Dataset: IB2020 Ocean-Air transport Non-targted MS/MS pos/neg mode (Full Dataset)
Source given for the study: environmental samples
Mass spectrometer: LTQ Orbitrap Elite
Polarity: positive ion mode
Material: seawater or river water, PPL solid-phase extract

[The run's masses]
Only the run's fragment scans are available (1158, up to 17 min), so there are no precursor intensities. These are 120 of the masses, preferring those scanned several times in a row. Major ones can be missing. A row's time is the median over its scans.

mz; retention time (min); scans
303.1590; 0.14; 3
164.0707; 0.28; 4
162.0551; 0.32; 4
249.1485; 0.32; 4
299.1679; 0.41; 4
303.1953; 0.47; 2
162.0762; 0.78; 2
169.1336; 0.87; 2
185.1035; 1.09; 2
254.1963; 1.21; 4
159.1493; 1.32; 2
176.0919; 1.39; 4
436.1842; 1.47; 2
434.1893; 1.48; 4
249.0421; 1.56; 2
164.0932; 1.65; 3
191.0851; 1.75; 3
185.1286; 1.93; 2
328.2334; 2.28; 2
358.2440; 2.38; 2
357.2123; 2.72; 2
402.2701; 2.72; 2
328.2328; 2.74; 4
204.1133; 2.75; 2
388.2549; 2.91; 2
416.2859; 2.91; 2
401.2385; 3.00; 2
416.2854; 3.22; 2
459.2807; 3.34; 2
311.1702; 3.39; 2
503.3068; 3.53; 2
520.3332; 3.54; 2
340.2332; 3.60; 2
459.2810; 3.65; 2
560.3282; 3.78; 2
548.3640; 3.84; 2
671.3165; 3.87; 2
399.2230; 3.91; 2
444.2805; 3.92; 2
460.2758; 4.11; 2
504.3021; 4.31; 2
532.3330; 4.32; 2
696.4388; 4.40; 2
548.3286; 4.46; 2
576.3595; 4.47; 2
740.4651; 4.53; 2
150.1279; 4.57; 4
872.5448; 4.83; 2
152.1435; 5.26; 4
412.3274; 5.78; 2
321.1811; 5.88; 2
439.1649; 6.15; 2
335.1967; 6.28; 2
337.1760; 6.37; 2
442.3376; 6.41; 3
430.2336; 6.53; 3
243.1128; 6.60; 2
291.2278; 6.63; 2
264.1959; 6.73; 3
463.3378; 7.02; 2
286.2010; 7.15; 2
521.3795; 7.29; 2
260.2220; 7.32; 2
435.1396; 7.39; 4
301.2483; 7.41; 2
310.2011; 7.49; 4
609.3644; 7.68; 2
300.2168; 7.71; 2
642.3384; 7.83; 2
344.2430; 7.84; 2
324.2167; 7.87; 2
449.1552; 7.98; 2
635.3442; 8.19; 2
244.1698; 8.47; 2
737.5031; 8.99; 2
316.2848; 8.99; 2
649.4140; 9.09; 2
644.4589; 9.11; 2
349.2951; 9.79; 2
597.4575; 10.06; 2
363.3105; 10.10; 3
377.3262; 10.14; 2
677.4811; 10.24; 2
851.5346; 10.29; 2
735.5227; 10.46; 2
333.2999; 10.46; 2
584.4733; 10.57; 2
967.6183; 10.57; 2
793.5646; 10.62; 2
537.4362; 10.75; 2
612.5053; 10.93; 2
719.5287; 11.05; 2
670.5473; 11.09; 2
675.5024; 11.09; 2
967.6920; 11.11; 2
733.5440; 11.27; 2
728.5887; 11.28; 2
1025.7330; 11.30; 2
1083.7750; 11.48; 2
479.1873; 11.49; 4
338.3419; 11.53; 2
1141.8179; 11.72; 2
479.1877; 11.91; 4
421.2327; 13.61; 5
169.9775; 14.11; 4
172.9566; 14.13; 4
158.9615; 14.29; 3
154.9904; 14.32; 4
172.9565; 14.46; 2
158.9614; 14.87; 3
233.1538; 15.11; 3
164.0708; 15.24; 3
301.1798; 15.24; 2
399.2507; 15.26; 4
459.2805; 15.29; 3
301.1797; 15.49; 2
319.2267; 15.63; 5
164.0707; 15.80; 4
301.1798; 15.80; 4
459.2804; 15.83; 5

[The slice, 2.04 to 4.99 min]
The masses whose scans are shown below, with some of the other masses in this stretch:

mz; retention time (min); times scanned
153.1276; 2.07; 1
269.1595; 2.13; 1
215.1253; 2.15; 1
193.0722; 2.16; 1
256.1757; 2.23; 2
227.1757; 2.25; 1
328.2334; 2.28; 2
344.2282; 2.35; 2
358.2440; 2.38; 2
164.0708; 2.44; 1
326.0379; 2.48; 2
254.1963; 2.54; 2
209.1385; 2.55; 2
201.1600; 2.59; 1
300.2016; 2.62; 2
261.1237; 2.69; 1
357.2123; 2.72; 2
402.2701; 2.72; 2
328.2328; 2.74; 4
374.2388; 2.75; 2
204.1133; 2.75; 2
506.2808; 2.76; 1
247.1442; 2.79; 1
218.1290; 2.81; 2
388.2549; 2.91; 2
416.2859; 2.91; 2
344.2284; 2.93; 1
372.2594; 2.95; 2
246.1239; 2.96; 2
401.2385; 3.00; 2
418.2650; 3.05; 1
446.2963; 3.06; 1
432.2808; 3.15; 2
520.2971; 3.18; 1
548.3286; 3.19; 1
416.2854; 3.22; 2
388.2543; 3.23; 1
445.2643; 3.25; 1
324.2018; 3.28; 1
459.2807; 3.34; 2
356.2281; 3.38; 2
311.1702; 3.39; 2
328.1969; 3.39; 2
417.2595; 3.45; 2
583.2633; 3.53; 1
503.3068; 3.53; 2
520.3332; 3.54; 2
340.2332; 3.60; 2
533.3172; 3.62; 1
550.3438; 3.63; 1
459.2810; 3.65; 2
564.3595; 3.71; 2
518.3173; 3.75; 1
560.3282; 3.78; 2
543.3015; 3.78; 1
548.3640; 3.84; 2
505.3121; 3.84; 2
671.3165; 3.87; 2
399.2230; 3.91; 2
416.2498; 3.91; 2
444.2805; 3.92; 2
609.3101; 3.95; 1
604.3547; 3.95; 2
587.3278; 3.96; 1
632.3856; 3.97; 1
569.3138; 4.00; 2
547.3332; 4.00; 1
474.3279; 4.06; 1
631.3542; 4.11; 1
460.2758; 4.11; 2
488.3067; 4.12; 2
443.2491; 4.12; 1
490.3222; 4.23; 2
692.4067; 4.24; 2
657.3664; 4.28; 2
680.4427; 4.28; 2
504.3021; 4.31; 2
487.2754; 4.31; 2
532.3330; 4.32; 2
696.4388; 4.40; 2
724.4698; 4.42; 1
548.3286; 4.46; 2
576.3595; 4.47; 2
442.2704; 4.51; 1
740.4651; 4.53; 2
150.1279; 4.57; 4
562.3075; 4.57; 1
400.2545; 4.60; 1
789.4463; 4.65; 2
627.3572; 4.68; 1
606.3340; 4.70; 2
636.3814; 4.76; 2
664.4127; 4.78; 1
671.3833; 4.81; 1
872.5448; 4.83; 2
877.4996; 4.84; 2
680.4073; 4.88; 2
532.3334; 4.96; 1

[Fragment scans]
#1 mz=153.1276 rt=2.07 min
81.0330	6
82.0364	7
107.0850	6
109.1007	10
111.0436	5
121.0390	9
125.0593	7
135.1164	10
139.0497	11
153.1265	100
Ion formula C10H17O+; adduct and structure open.

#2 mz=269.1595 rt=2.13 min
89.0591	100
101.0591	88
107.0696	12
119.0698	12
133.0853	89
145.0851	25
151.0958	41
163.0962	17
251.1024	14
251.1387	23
Formula candidates: C11H25O7+, score 0.75. Top candidate: [M+H]+ of C11H24O7. Assuming C11H25O7+: assigned ions: 163.0962 C7H15O4+, 151.0958 C6H15O4+, 145.0851 C7H13O3+, 133.0853 C6H13O3+, 119.0698 C5H11O3+, 107.0696 C4H11O3+, 101.0591 C5H9O2+, 89.0591 C4H9O2+.

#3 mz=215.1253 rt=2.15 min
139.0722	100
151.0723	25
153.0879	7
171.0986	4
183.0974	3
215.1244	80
[M+H]+ of C7H14N6O2; a weak lead is 2-N,4-N-bis(methoxymethyl)-1,3,5-triazine-2,4,6-triamine, COCNc1nc(N)nc(NCOC)n1 or something close to it. (p = 0.51)

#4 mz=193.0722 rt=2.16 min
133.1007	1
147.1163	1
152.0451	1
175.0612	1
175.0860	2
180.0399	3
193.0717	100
Tentative composition C8H9N4O2+. This spectrum alone may not be enough to confirm it.

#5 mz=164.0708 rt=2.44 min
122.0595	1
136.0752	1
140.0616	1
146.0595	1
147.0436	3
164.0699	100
Ion C9H10NO2+, likely [M+H]+ of C9H9NO2; structure open. (p = 0.89).
Structure candidates for C9H9NO2 [M+H]+, most likely first:
  14% 4-imino-4a,5-dihydrochromen-2-one, N=C1CC(=O)OC2=CC=CCC12
  5% 9,9a-dihydro-1H-quinolizine-2,6-dione, O=C1C=CN2C(=O)C=CCC2C1
  5% 5-methyl-3a,4-dihydro-1H-indole-2,3-dione, CC1=CC=C2NC(=O)C(=O)C2C1
  76% none of these
Peak formulas, by exact mass:
  122.0595 C7H8NO+ (C2H2O lost)
  136.0752 C8H10NO+ (CO lost)
  146.0595 C9H8NO+ (H2O lost)
  147.0436 C9H7O2+ (NH3 lost)
  164.0699 C9H10NO2+ (precursor)

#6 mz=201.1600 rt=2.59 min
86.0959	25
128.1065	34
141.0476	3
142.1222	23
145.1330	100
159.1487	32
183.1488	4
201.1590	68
[M+H]+ of C10H20N2O2; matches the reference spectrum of CCC(=O)NCCCCCNC(C)=O.
Peak formulas, by exact mass:
  86.0959 C5H12N+
  128.1065 C7H14NO+ (C3H7NO lost)
  142.1222 C8H16NO+ (*CCCCCNC(=O)CC)
  145.1330 C7H17N2O+ (*NCCCCCNC(C)=O)
  159.1487 C8H19N2O+ (C2H2O lost)
  183.1488 C10H19N2O+ (H2O lost)
  201.1590 C10H21N2O2+ (precursor)

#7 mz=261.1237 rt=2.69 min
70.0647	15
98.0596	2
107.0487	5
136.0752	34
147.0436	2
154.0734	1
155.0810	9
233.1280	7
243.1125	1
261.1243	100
C14H16N2O3, seen as [M+H]+. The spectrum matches cyclo(tyrosyl-prolyl), O=C1C(Cc2ccc(O)cc2)N=C(O)C2CCCN12 (MSI level 2). Class: Carboxylic acids and derivatives.
Peak formulas, by exact mass:
  70.0647 C4H8N+ pyrrolinium (proline/pyrrolidine immonium)
  98.0596 C5H8NO+
  107.0487 C7H7O+ hydroxybenzyl
  136.0752 C8H10NO+ tyrosine immonium
  147.0436 C9H7O2+
  155.0810 C7H11N2O2+ (*C1N=C(O)C2CCCN2C1=O)
  233.1280 C13H17N2O2+ (CO lost)
  261.1243 C14H17N2O3+ (precursor)

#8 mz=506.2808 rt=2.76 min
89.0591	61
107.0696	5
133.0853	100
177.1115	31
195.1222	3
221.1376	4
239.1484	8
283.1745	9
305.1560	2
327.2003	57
Ion C20H44NO13+, likely [M+NH4]+ of C20H40O13; structure open. (p = 0.96). Class: Organooxygen compounds.
Structure candidates for C20H40O13 [M+NH4]+, most likely first:
  20% OCCOCCOCCOCCOCCOCCOCCOC1OC(CO)C(O)C(O)C1O (in silico)
  80% none of these
Peak formulas, by exact mass:
  89.0591 C4H9O2+
  107.0696 C4H11O3+
  133.0853 C6H13O3+
  177.1115 C8H17O4+
  221.1376 C10H21O5+
  239.1484 C10H23O6+
  283.1745 C12H27O7+
  327.2003 C14H31O8+

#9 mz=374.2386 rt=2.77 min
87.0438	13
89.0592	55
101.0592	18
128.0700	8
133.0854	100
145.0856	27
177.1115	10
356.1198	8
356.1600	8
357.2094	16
Ion C15H36NO9+, likely [M+NH4]+ of C15H32O9; structure open. (p = 0.95). Class: Glycerolipids.
Structure candidates for C15H32O9 [M+NH4]+, most likely first:
  32% 1,3-bis[2-[2-(2-hydroxyethoxy)ethoxy]ethoxy]propan-2-ol, OCCOCCOCCOCC(O)COCCOCCOCCO
  7% OCCOCCOCC(COCCOCCO)OCCOCCO
  4% OCCOCCOCCOCCOCCOCCOCC(O)CO
  57% none of these
Peak formulas, by exact mass:
  87.0438 C4H7O2+
  89.0592 C4H9O2+
  101.0592 C5H9O2+
  133.0854 C6H13O3+
  145.0856 C7H13O3+
  177.1115 C8H17O4+
  357.2094 C15H33O9+ (NH3 lost)

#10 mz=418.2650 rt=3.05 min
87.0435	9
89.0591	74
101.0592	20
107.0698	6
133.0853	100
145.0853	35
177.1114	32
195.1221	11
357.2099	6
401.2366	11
Ion C17H40NO10+, likely [M+NH4]+ of C17H36O10; structure open. (p = 0.99). Class: Glycerolipids.
Structure candidates for C17H36O10 [M+NH4]+, most likely first:
  8% OCCOCCOCCOCCOCCOCC(O)COCCOCCO (in silico)
  7% OCCOCCOCCOCCOCC(O)COCCOCCOCCO (in silico)
  85% none of these
Peak formulas, by exact mass:
  87.0435 C4H7O2+
  89.0591 C4H9O2+
  101.0592 C5H9O2+
  107.0698 C4H11O3+
  133.0853 C6H13O3+
  145.0853 C7H13O3+
  177.1114 C8H17O4+
  195.1221 C8H19O5+
  357.2099 C15H33O9+ (C2H7NO lost)
  401.2366 C17H37O10+ (NH3 lost)

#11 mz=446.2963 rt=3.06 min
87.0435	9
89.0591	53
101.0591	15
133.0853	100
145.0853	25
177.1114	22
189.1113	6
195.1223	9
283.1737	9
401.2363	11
Ion C19H44NO10+, likely [M+NH4]+ of C19H40O10; structure open. (p = 0.96).
Peak formulas, by exact mass:
  87.0435 C4H7O2+
  89.0591 C4H9O2+
  101.0591 C5H9O2+
  133.0853 C6H13O3+
  145.0853 C7H13O3+
  177.1114 C8H17O4+
  189.1113 C9H17O4+
  195.1223 C8H19O5+
  283.1737 C12H27O7+
  401.2363 C17H37O10+ (C2H7N lost)

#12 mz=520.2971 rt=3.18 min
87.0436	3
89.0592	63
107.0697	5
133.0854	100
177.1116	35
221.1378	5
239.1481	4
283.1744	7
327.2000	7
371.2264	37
Ion C21H46NO13+, likely [M+NH4]+ of C21H42O13; structure open. (p = 0.93). Class: Organooxygen compounds.
Structure candidates for C21H42O13 [M+NH4]+, most likely first:
  10% OCCOCCOCCOCCOCCOCCOCCOCCOC1OCC(O)C(O)C1O (in silico)
  5% OCCOCCOCCOCCOCCOCCOCCOCCOC1OC(CO)C(O)C1O (in silico)
  85% none of these
Peak formulas, by exact mass:
  89.0592 C4H9O2+
  107.0697 C4H11O3+
  133.0854 C6H13O3+
  177.1116 C8H17O4+
  221.1378 C10H21O5+
  283.1744 C12H27O7+
  327.2000 C14H31O8+
  371.2264 C16H35O9+

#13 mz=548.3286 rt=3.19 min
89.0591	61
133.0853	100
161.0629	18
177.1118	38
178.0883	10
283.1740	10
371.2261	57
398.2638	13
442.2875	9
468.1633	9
Ion C23H50NO13+, likely [M+NH4]+ of C23H46O13; structure open. (p = 0.88). Class: Carboxylic acids and derivatives. A better scan would help confirm this.
Structure candidates for C23H46O13 [M+NH4]+, most likely first:
  17% O=C(O)CCOCCOCCOCCOCCOCCOCCOCCOCCOCCOCCO
  9% COC(=O)COCCOCCOCCOCCOCCOCCOCCOCCOCCOCCO
  9% O=COCCOCCOCCOCCOCCOCCOCCOCCOCCOCCOCCO (in silico)
  65% none of these
Peak formulas, by exact mass:
  89.0591 C4H9O2+
  133.0853 C6H13O3+
  177.1118 C8H17O4+
  283.1740 C12H27O7+
  371.2261 C16H35O9+
  398.2638 C22H38O6+•

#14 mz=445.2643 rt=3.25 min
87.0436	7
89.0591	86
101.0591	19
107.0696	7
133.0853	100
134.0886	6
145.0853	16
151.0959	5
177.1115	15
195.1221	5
Ion C19H41O11+, likely [M+H]+ of C19H40O11; structure open. (p = 0.98). Class: Glycerolipids.
Peak formulas, by exact mass:
  87.0436 C4H7O2+
  89.0591 C4H9O2+
  101.0591 C5H9O2+
  107.0696 C4H11O3+
  133.0853 C6H13O3+
  145.0853 C7H13O3+
  151.0959 C6H15O4+
  177.1115 C8H17O4+
  195.1221 C8H19O5+

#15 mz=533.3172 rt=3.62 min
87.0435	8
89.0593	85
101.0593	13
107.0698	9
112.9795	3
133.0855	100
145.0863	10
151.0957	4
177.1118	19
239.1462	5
Ion formula C23H49O13+; adduct and structure open. (p = 0.99).
Peak formulas, by exact mass:
  87.0435 C4H7O2+
  89.0593 C4H9O2+
  101.0593 C5H9O2+
  107.0698 C4H11O3+
  133.0855 C6H13O3+
  145.0863 C7H13O3+
  151.0957 C6H15O4+
  177.1118 C8H17O4+

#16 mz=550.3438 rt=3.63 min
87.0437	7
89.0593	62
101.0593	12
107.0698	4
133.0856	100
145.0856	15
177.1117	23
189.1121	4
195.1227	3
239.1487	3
[M+NH4]+ of C23H48O13; a weak lead is OCCOCCOCCOCC(COCCOCCO)(COCCOCCO)COCCOCCO or something close to it. (p = 0.52).
Peak formulas, by exact mass:
  87.0437 C4H7O2+
  89.0593 C4H9O2+
  101.0593 C5H9O2+
  107.0698 C4H11O3+
  133.0856 C6H13O3+
  145.0856 C7H13O3+
  177.1117 C8H17O4+

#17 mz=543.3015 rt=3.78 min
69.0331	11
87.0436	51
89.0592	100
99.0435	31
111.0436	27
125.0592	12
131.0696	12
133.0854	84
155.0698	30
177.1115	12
Ion C24H47O13+, likely [M+H]+ of C24H46O13; structure open. (p = 0.91).
Structure candidates for C24H46O13 [M+H]+, most likely first:
  9% OCCOCCOCCOCCOCCOC1COC2C(OCCOCCOCCOCCO)COC12 (in silico)
  4% O=C(O)CCCCC(=O)OCCOCCOCCOCCOCCOCCOCCOCCOCCO
  87% none of these
Peak formulas, by exact mass:
  69.0331 C4H5O+
  87.0436 C4H7O2+
  89.0592 C4H9O2+
  99.0435 C5H7O2+
  111.0436 C6H7O2+
  125.0592 C7H9O2+
  131.0696 C6H11O3+
  133.0854 C6H13O3+
  155.0698 C8H11O3+
  177.1115 C8H17O4+

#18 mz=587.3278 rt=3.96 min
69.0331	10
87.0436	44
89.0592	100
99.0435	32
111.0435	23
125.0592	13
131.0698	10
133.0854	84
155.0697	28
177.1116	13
Ion formula C26H51O14+; adduct and structure open. (p = 0.97).
Peak formulas, by exact mass:
  69.0331 C4H5O+
  87.0436 C4H7O2+
  89.0592 C4H9O2+
  99.0435 C5H7O2+
  111.0435 C6H7O2+
  125.0592 C7H9O2+
  131.0698 C6H11O3+
  133.0854 C6H13O3+
  155.0697 C8H11O3+
  177.1116 C8H17O4+

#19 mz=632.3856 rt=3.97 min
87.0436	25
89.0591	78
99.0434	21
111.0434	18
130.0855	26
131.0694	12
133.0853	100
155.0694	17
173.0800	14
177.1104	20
Tentative composition C28H58NO14+. (p = 0.59).
Peak formulas, by exact mass:
  87.0436 C4H7O2+
  89.0591 C4H9O2+
  99.0434 C5H7O2+
  111.0434 C6H7O2+
  131.0694 C6H11O3+
  133.0853 C6H13O3+
  155.0694 C8H11O3+
  173.0800 C8H13O4+
  177.1104 C8H17O4+

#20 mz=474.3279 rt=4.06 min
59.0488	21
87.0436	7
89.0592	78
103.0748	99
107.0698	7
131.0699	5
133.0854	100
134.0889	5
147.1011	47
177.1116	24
Ion C21H48NO10+, likely [M+NH4]+ of C21H44O10; structure open. (p = 0.97). Class: Organooxygen compounds.
Structure candidates for C21H44O10 [M+NH4]+, most likely first:
  12% CCOCCOCCOCCOCCOCCOCCOCCOCCOCCOC
  88% none of these
Peak formulas, by exact mass:
  59.0488 C3H7O+
  87.0436 C4H7O2+
  89.0592 C4H9O2+
  103.0748 C5H11O2+
  107.0698 C4H11O3+
  131.0699 C6H11O3+
  133.0854 C6H13O3+
  147.1011 C7H15O3+
  177.1116 C8H17O4+

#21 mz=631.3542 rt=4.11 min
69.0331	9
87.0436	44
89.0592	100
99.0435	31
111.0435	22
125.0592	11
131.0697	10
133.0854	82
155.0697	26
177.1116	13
Ion formula C28H55O15+; adduct and structure open. (p = 0.93).
Peak formulas, by exact mass:
  69.0331 C4H5O+
  87.0436 C4H7O2+
  89.0592 C4H9O2+
  99.0435 C5H7O2+
  111.0435 C6H7O2+
  125.0592 C7H9O2+
  131.0697 C6H11O3+
  133.0854 C6H13O3+
  155.0697 C8H11O3+
  177.1116 C8H17O4+

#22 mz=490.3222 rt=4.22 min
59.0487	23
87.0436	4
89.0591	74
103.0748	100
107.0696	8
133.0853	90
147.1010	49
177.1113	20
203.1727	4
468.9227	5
Likely COCCOCCOCCOCCOCCOCCOCCOCCOCCOCCO (C21H44O11, [M+NH4]+). (p = 0.74). Class: Organooxygen compounds.
Structure candidates for C21H44O11 [M+NH4]+, most likely first:
  74% COCCOCCOCCOCCOCCOCCOCCOCCOCCOCCO
  26% none of these
Peak formulas, by exact mass:
  59.0487 C3H7O+
  89.0591 C4H9O2+
  103.0748 C5H11O2+ (*CCOCCOC)
  107.0696 C4H11O3+ (*OCCOCCO)
  133.0853 C6H13O3+
  147.1010 C7H15O3+ (*CCOCCOCCOC)
  177.1113 C8H17O4+

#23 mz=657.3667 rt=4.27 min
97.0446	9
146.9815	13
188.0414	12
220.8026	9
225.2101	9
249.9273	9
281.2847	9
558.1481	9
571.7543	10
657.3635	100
Tentative composition C28H58NaO15+. This ion alone may not settle the call.

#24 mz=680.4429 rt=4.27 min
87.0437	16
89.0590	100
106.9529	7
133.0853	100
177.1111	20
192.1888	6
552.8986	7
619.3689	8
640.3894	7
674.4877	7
Ion C30H66NO15+, likely [M+NH4]+ of C30H62O15; structure open. (p = 0.86).
Structure candidates for C30H62O15 [M+NH4]+, most likely first:
  43% CCOCCOCCOCCOCCOCCOCCOCCOCCOCCOCCOCCOCCOCCOCCO
  17% OCCOCCOCCOCCOCCOCCOCCCCOCCOCCOCCOCCOCCOCCOCCO
  40% none of these
Peak formulas, by exact mass:
  87.0437 C4H7O2+
  89.0590 C4H9O2+
  133.0853 C6H13O3+
  177.1111 C8H17O4+

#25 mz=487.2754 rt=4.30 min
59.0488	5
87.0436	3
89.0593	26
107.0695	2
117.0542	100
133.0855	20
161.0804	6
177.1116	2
[M+H]+ of C21H42O12; best candidate, uncertain: COC(=O)COCCOCCOCCOCCOCCOCCOCCOCCOCCO. (p = 0.63). Class: Carboxylic acids and derivatives.
Structure candidates for C21H42O12 [M+H]+, most likely first:
  63% COC(=O)COCCOCCOCCOCCOCCOCCOCCOCCOCCO
  7% O=C(O)CCOCCOCCOCCOCCOCCOCCOCCOCCOCCO
  30% none of these
Peak formulas, by exact mass:
  59.0488 C3H7O+
  89.0593 C4H9O2+
  117.0542 C5H9O3+
  133.0855 C6H13O3+
  161.0804 C7H13O4+

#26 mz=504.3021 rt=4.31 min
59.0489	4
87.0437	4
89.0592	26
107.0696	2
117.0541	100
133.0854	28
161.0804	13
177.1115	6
Elutes with scan 25, and the two masses fit one molecule, C21H42O12, as [M+H]+ there and [M+NH4]+ here. Likely COC(=O)COCCOCCOCCOCCOCCOCCOCCOCCOCCO (C21H42O12, [M+NH4]+). (p = 0.79). Class: Carboxylic acids and derivatives.
Structure candidates for C21H42O12 [M+NH4]+, most likely first:
  79% COC(=O)COCCOCCOCCOCCOCCOCCOCCOCCOCCO
  21% none of these
Peak formulas, by exact mass:
  89.0592 C4H9O2+ (*CCOCCO)
  117.0541 C5H9O3+
  133.0854 C6H13O3+ (*CCOCCOCCO)
  161.0804 C7H13O4+
  177.1115 C8H17O4+ (*CCOCCOCCOCCO)

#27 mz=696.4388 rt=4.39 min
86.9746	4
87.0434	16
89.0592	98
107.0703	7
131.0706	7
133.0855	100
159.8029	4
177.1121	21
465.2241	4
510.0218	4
Likely HO-PEG15-OH, OCCOCCOCCOCCOCCOCCOCCOCCOCCOCCOCCOCCOCCOCCOCCO (C30H62O16, [M+NH4]+). (p = 0.88). Class: Organooxygen compounds.
Structure candidates for C30H62O16 [M+NH4]+, most likely first:
  88% HO-PEG15-OH, OCCOCCOCCOCCOCCOCCOCCOCCOCCOCCOCCOCCOCCOCCOCCO
  12% none of these
Peak formulas, by exact mass:
  87.0434 C4H7O2+
  89.0592 C4H9O2+ (*CCOCCO)
  107.0703 C4H11O3+ (*OCCOCCO)
  131.0706 C6H11O3+
  133.0855 C6H13O3+ (*CCOCCOCCO)
  177.1121 C8H17O4+ (*CCOCCOCCOCCO)

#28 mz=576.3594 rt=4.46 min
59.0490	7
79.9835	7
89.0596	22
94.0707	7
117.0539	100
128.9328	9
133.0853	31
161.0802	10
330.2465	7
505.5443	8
Ion C25H54NO13+, likely [M+NH4]+ of C25H50O13; structure open. A better scan would help confirm this. (p = 0.91).
Structure candidates for C25H50O13 [M+NH4]+, most likely first:
  6% COC(=O)CCCOCCOCCOCCOCCOCCOCCOCCOCCOCCOCCO (in silico)
  5% CCOC(=O)CCOCCOCCOCCOCCOCCOCCOCCOCCOCCOCCO
  3% COCCOCCOCCOCCOCCOCCOCCOCCOCCOCCOCCC(=O)OC
  86% none of these
Peak formulas, by exact mass:
  59.0490 C3H7O+
  89.0596 C4H9O2+
  117.0539 C5H9O3+
  133.0853 C6H13O3+
  161.0802 C7H13O4+

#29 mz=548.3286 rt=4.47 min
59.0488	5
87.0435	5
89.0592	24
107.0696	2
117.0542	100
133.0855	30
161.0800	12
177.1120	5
Likely COC(=O)COCCOCCOCCOCCOCCOCCOCCOCCOCCOCCO (C23H46O13, [M+NH4]+). (p = 0.73). Class: Carboxylic acids and derivatives.
Structure candidates for C23H46O13 [M+NH4]+, most likely first:
  73% COC(=O)COCCOCCOCCOCCOCCOCCOCCOCCOCCOCCO
  4% O=C(O)CCOCCOCCOCCOCCOCCOCCOCCOCCOCCOCCO
  23% none of these
Peak formulas, by exact mass:
  59.0488 C3H7O+
  87.0435 C4H7O2+
  89.0592 C4H9O2+ (*CCOCCO)
  117.0542 C5H9O3+
  133.0855 C6H13O3+ (*CCOCCOCCO)
  161.0800 C7H13O4+
  177.1120 C8H17O4+ (*CCOCCOCCOCCO)

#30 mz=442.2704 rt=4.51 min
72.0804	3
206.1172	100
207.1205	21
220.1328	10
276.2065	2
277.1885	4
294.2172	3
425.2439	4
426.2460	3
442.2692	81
Ion C25H36N3O4+, likely [M+H]+ of C25H35N3O4; structure open. (p = 0.86). Class: Phenols.
Structure candidates for C25H35N3O4 [M+H]+, most likely first:
  11% NCCCCN(CCCNC(=O)CCc1ccc(O)cc1)C(=O)CCc1ccc(O)cc1 (in silico)
  5% O=C(CCc1ccc(O)cc1)NCCCCNCCCNC(=O)CCc1ccc(O)cc1 (in silico)
  84% none of these
Peak formulas, by exact mass:
  206.1172 C12H16NO2+
  220.1328 C13H18NO2+
  442.2692 C25H36N3O4+ (precursor)

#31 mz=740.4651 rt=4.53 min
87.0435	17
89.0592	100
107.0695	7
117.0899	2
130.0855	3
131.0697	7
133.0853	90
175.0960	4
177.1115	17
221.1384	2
Likely HO-PEG16-OH, OCCOCCOCCOCCOCCOCCOCCOCCOCCOCCOCCOCCOCCOCCOCCOCCO (C32H66O17, [M+NH4]+). (p = 0.84). Class: Organooxygen compounds.
Structure candidates for C32H66O17 [M+NH4]+, most likely first:
  84% HO-PEG16-OH, OCCOCCOCCOCCOCCOCCOCCOCCOCCOCCOCCOCCOCCOCCOCCOCCO
  16% none of these
Peak formulas, by exact mass:
  87.0435 C4H7O2+
  89.0592 C4H9O2+ (*CCOCCO)
  107.0695 C4H11O3+ (*OCCOCCO)
  131.0697 C6H11O3+
  133.0853 C6H13O3+ (*CCOCCOCCO)
  177.1115 C8H17O4+ (*CCOCCOCCOCCO)

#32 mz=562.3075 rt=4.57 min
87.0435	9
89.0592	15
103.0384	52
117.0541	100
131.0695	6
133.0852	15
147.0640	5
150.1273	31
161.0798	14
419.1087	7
Ion formula C23H48NO14+; adduct and structure open. (p = 1.00). Class: Carboxylic acids and derivatives.
Peak formulas, by exact mass:
  87.0435 C4H7O2+
  89.0592 C4H9O2+
  103.0384 C4H7O3+
  117.0541 C5H9O3+
  131.0695 C6H11O3+
  133.0852 C6H13O3+
  147.0640 C6H11O4+
  150.1273 C10H16N+
  161.0798 C7H13O4+

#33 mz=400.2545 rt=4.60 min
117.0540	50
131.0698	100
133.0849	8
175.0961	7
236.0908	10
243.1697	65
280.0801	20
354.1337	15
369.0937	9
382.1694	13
Ion C17H38NO9+, likely [M+NH4]+ of C17H34O9; structure open. (p = 0.77). Class: Carboxylic acids and derivatives. A better scan would help confirm this.
Structure candidates for C17H34O9 [M+NH4]+, most likely first:
  40% CCOCCOCCOCCOCCOCCOCCOCC(=O)OC
  11% CCOC(=O)CCOCCOCCOCCOCCOCCOCCO
  49% none of these
Peak formulas, by exact mass:
  117.0540 C5H9O3+
  131.0698 C6H11O3+
  133.0849 C6H13O3+
  175.0961 C8H15O4+

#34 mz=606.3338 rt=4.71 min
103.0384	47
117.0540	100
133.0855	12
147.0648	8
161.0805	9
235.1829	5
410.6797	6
Likely COC(=O)COCCOCCOCCOCCOCCOCCOCCOCCOCCOCCOCC(=O)O (C25H48O15, [M+NH4]+). (p = 0.70). Class: Carboxylic acids and derivatives.
Structure candidates for C25H48O15 [M+NH4]+, most likely first:
  70% COC(=O)COCCOCCOCCOCCOCCOCCOCCOCCOCCOCCOCC(=O)O
  30% none of these
Peak formulas, by exact mass:
  103.0384 C4H7O3+
  117.0540 C5H9O3+ (*CCOCC(=O)OC)
  133.0855 C6H13O3+
  147.0648 C6H11O4+
  161.0805 C7H13O4+ (*CCOCCOCC(=O)OC)

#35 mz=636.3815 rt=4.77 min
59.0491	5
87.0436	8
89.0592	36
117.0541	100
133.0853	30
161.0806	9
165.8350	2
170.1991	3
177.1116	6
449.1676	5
Likely COC(=O)COCCOCCOCCOCCOCCOCCOCCOCCOCCOCCOCCOCCO (C27H54O15, [M+NH4]+). (p = 0.74). Class: Carboxylic acids and derivatives.
Structure candidates for C27H54O15 [M+NH4]+, most likely first:
  74% COC(=O)COCCOCCOCCOCCOCCOCCOCCOCCOCCOCCOCCOCCO
  6% O=C(O)CCOCCOCCOCCOCCOCCOCCOCCOCCOCCOCCOCCOCCO
  20% none of these
Peak formulas, by exact mass:
  59.0491 C3H7O+
  87.0436 C4H7O2+
  89.0592 C4H9O2+ (*CCOCCO)
  117.0541 C5H9O3+
  133.0853 C6H13O3+ (*CCOCCOCCO)
  161.0806 C7H13O4+
  177.1116 C8H17O4+ (*CCOCCOCCOCCO)

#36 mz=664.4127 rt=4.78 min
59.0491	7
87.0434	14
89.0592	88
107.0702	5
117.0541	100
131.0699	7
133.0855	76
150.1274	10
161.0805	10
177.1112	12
Ion C29H62NO15+, likely [M+NH4]+ of C29H58O15; structure open. (p = 0.95).
Structure candidates for C29H58O15 [M+NH4]+, most likely first:
  17% CCOCCOCCOCCOCCOCCOCCOCCOCCOCCOCCOCCOCCOCC(=O)OC
  5% CCOC(=O)CCOCCOCCOCCOCCOCCOCCOCCOCCOCCOCCOCCOCCO
  78% none of these
Peak formulas, by exact mass:
  59.0491 C3H7O+
  87.0434 C4H7O2+
  89.0592 C4H9O2+
  107.0702 C4H11O3+
  117.0541 C5H9O3+
  131.0699 C6H11O3+
  133.0855 C6H13O3+
  150.1274 C10H16N+
  161.0805 C7H13O4+
  177.1112 C8H17O4+

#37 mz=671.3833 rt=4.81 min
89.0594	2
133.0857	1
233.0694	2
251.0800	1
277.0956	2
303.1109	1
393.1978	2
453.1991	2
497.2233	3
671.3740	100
By mass alone: 133.0857 C6H13O3+, 89.0594 C4H9O2+.

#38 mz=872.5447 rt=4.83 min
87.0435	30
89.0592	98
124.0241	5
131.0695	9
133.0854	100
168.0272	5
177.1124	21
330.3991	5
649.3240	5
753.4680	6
By mass alone: 133.0854 C6H13O3+, 131.0695 C6H11O3+, 89.0592 C4H9O2+, 87.0435 C4H7O2+.

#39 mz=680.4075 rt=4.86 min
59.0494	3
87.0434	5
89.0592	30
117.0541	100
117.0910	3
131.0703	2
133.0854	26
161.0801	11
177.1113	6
[M+NH4]+ of C29H58O16; best candidate, uncertain: COC(=O)COCCOCCOCCOCCOCCOCCOCCOCCOCCOCCOCCOCCOCCO. (p = 0.69). Class: Carboxylic acids and derivatives.
Structure candidates for C29H58O16 [M+NH4]+, most likely first:
  69% COC(=O)COCCOCCOCCOCCOCCOCCOCCOCCOCCOCCOCCOCCOCCO
  3% O=C(O)CCOCCOCCOCCOCCOCCOCCOCCOCCOCCOCCOCCOCCOCCO
  28% none of these
Peak formulas, by exact mass:
  87.0434 C4H7O2+
  89.0592 C4H9O2+
  117.0541 C5H9O3+
  133.0854 C6H13O3+
  161.0801 C7H13O4+
  177.1113 C8H17O4+

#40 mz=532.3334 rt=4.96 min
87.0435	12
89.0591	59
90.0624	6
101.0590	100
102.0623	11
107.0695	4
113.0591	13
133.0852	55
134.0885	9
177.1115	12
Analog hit: undecaethylene glycol | OCCOCCOCCOCCOCCOCCOCCOCCOCCOCCOCCO | [M+NH4]+ | delta +12.0000 | +C. Ion C23H50NO12+, neutral C23H46O12. Treat the relationship as a lead only.
Peak formulas, by exact mass:
  87.0435 C4H7O2+
  89.0591 C4H9O2+
  101.0590 C5H9O2+
  133.0852 C6H13O3+
  177.1115 C8H17O4+

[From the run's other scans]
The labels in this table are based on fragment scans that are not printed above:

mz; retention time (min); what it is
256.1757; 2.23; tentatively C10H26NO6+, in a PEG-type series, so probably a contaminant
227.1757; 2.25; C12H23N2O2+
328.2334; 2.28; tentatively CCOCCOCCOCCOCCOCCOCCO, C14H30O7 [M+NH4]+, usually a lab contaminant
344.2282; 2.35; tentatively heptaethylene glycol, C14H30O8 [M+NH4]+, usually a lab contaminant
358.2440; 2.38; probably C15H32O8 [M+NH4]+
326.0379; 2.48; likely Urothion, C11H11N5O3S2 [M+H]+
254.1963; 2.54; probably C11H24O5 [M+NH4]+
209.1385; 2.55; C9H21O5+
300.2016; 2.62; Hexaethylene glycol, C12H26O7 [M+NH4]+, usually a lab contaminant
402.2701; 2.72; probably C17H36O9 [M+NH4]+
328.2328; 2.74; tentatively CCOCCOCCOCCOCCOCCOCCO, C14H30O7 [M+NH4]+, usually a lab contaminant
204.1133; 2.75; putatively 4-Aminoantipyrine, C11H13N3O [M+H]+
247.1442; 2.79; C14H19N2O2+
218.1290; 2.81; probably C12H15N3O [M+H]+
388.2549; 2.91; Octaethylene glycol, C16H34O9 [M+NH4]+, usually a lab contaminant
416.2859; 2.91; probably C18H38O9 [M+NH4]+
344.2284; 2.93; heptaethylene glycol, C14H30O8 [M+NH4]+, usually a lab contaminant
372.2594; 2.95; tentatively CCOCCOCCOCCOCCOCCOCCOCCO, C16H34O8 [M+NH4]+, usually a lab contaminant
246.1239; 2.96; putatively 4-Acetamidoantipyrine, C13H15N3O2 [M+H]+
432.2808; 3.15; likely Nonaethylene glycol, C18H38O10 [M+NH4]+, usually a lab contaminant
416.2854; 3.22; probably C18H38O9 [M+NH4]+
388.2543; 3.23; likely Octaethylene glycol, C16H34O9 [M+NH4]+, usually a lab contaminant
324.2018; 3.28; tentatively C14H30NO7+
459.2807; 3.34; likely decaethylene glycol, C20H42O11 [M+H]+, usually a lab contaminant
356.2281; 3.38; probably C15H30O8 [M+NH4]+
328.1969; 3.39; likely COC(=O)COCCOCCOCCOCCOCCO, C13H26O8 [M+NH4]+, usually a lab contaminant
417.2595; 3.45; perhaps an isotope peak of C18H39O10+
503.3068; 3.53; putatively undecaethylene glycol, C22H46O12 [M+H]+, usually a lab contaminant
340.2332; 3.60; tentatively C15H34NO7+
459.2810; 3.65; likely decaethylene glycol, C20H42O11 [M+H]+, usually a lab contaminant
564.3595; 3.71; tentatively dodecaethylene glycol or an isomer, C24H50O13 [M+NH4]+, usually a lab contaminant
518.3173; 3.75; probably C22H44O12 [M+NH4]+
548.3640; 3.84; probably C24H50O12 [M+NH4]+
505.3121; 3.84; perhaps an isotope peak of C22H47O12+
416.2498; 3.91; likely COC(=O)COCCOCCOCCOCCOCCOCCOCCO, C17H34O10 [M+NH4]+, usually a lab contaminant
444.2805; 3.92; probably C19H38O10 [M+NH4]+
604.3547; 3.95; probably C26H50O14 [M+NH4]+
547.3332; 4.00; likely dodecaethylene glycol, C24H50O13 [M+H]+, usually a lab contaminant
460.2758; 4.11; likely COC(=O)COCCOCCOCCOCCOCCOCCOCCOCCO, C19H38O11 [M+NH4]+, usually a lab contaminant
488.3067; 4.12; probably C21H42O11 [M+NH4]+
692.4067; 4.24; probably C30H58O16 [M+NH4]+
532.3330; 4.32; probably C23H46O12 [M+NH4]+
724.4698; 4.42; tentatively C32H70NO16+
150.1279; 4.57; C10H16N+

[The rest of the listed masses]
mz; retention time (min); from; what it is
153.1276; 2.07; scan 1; probably C10H17O+
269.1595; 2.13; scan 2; unlabelled
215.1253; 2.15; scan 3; tentatively 2-N,4-N-bis(methoxymethyl)-1,3,5-triazine-2,4,6-triamine or an isomer, C7H14N6O2 [M+H]+, usually a lab contaminant
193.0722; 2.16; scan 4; tentatively C8H9N4O2+
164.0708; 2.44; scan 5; probably C9H9NO2 [M+H]+
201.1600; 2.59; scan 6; putatively CCC(=O)NCCCCCNC(C)=O, C10H20N2O2 [M+H]+
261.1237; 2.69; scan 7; putatively cyclo(tyrosyl-prolyl), C14H16N2O3 [M+H]+
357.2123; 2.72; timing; probably [M+H]+ of the molecule that gives 374.2388 (C15H32O9)
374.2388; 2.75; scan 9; probably C15H32O9 [M+NH4]+
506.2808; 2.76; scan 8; probably C20H40O13 [M+NH4]+
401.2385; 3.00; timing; probably [M+H]+ of the molecule that gives 418.2650 (C17H36O10)
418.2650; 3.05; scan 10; probably C17H36O10 [M+NH4]+
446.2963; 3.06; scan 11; probably C19H40O10 [M+NH4]+
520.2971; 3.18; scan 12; probably C21H42O13 [M+NH4]+
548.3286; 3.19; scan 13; probably C23H46O13 [M+NH4]+
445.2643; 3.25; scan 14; probably C19H40O11 [M+H]+, in a PEG-type series, so probably a contaminant
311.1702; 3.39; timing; probably [M+H]+ of the molecule that gives 328.1969 (likely COC(=O)COCCOCCOCCOCCOCCO), usually a lab contaminant
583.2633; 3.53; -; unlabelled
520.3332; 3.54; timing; probably [M+NH4]+ of the molecule that gives 503.3068 (putatively undecaethylene glycol), usually a lab contaminant
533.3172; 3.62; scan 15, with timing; probably [M+H]+ of the molecule that gives 550.3438 (tentatively OCCOCCOCCOCC(COCCOCCO)(COCCOCCO)COCCOCCO or an isomer), usually a lab contaminant
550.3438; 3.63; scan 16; tentatively OCCOCCOCCOCC(COCCOCCO)(COCCOCCO)COCCOCCO or an isomer, C23H48O13 [M+NH4]+, usually a lab contaminant
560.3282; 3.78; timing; probably [M+NH4]+ of the molecule that gives 543.3015 (C24H46O13)
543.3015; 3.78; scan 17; probably C24H46O13 [M+H]+
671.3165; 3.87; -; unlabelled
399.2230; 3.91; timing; probably [M+H]+ of the molecule that gives 416.2498 (likely COC(=O)COCCOCCOCCOCCOCCOCCOCCO), usually a lab contaminant
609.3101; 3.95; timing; probably [M+Na]+ of the molecule that gives 604.3547 (C26H50O14)
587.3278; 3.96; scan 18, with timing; probably [M+H]+ of the molecule that gives 604.3547 (C26H50O14)
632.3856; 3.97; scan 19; tentatively C28H58NO14+
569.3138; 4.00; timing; probably [M+Na]+ of the molecule that gives 547.3332 (likely dodecaethylene glycol), usually a lab contaminant
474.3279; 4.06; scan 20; probably C21H44O10 [M+NH4]+
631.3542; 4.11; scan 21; C28H55O15+
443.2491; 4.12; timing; probably [M+H]+ of the molecule that gives 460.2758 (likely COC(=O)COCCOCCOCCOCCOCCOCCOCCOCCO), usually a lab contaminant
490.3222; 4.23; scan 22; likely COCCOCCOCCOCCOCCOCCOCCOCCOCCOCCO, C21H44O11 [M+NH4]+, usually a lab contaminant
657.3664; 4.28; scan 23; tentatively C28H58NaO15+
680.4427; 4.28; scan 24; probably C30H62O15 [M+NH4]+
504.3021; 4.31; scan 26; likely COC(=O)COCCOCCOCCOCCOCCOCCOCCOCCOCCO, C21H42O12 [M+NH4]+, usually a lab contaminant
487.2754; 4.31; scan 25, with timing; probably [M+H]+ of the molecule that gives 504.3021 (likely COC(=O)COCCOCCOCCOCCOCCOCCOCCOCCOCCO), usually a lab contaminant
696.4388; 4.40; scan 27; likely HO-PEG15-OH, C30H62O16 [M+NH4]+, usually a lab contaminant
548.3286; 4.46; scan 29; likely COC(=O)COCCOCCOCCOCCOCCOCCOCCOCCOCCOCCO, C23H46O13 [M+NH4]+, usually a lab contaminant
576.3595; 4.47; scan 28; probably C25H50O13 [M+NH4]+
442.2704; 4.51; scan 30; probably C25H35N3O4 [M+H]+
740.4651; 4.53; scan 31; likely HO-PEG16-OH, C32H66O17 [M+NH4]+, usually a lab contaminant
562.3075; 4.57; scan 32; C23H48NO14+
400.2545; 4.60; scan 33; probably C17H34O9 [M+NH4]+
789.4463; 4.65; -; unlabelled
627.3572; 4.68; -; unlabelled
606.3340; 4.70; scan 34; likely COC(=O)COCCOCCOCCOCCOCCOCCOCCOCCOCCOCCOCC(=O)O, C25H48O15 [M+NH4]+, usually a lab contaminant
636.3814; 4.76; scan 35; likely COC(=O)COCCOCCOCCOCCOCCOCCOCCOCCOCCOCCOCCOCCO, C27H54O15 [M+NH4]+, usually a lab contaminant
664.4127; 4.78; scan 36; probably C29H58O15 [M+NH4]+
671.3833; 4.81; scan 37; unlabelled
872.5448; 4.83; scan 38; unlabelled
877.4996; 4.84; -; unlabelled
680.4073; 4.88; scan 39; tentatively COC(=O)COCCOCCOCCOCCOCCOCCOCCOCCOCCOCCOCCOCCOCCO, C29H58O16 [M+NH4]+, usually a lab contaminant
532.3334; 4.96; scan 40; probably C23H46O12 [M+NH4]+

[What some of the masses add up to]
- At 2.75 min, 2 masses probably come from one molecule, C15H32O9: 374.2388 [M+NH4]+ and 357.2123 [M+H]+.
- At 3.05 min, 2 masses probably come from one molecule, C17H36O10: 418.2650 [M+NH4]+ and 401.2385 [M+H]+.
- At 3.39 min, 2 masses probably come from one molecule, likely COC(=O)COCCOCCOCCOCCOCCO (C13H26O8), usually a lab contaminant: 328.1969 [M+NH4]+ and 311.1702 [M+H]+.
- At 3.53 min, 2 masses probably come from one molecule, putatively undecaethylene glycol (C22H46O12), usually a lab contaminant: 503.3068 [M+H]+ and 520.3332 [M+NH4]+.
- At 3.63 min, 2 masses probably come from one molecule, tentatively OCCOCCOCCOCC(COCCOCCO)(COCCOCCO)COCCOCCO or an isomer (C23H48O13), usually a lab contaminant: 550.3438 [M+NH4]+ and 533.3172 [M+H]+.
- At 3.78 min, 2 masses probably come from one molecule, C24H46O13: 543.3015 [M+H]+ and 560.3282 [M+NH4]+.
- At 3.91 min, 2 masses probably come from one molecule, likely COC(=O)COCCOCCOCCOCCOCCOCCOCCO (C17H34O10), usually a lab contaminant: 416.2498 [M+NH4]+ and 399.2230 [M+H]+.
- At 3.95 min, 3 masses probably come from one molecule, C26H50O14: 604.3547 [M+NH4]+, 587.3278 [M+H]+ and 609.3101 [M+Na]+.
- At 4.00 min, 2 masses probably come from one molecule, likely dodecaethylene glycol (C24H50O13), usually a lab contaminant: 547.3332 [M+H]+ and 569.3138 [M+Na]+.
- At 4.11 min, 2 masses probably come from one molecule, likely COC(=O)COCCOCCOCCOCCOCCOCCOCCOCCO (C19H38O11), usually a lab contaminant: 460.2758 [M+NH4]+ and 443.2491 [M+H]+.
- At 4.31 min, 2 masses probably come from one molecule, likely COC(=O)COCCOCCOCCOCCOCCOCCOCCOCCOCCO (C21H42O12), usually a lab contaminant: 504.3021 [M+NH4]+ and 487.2754 [M+H]+.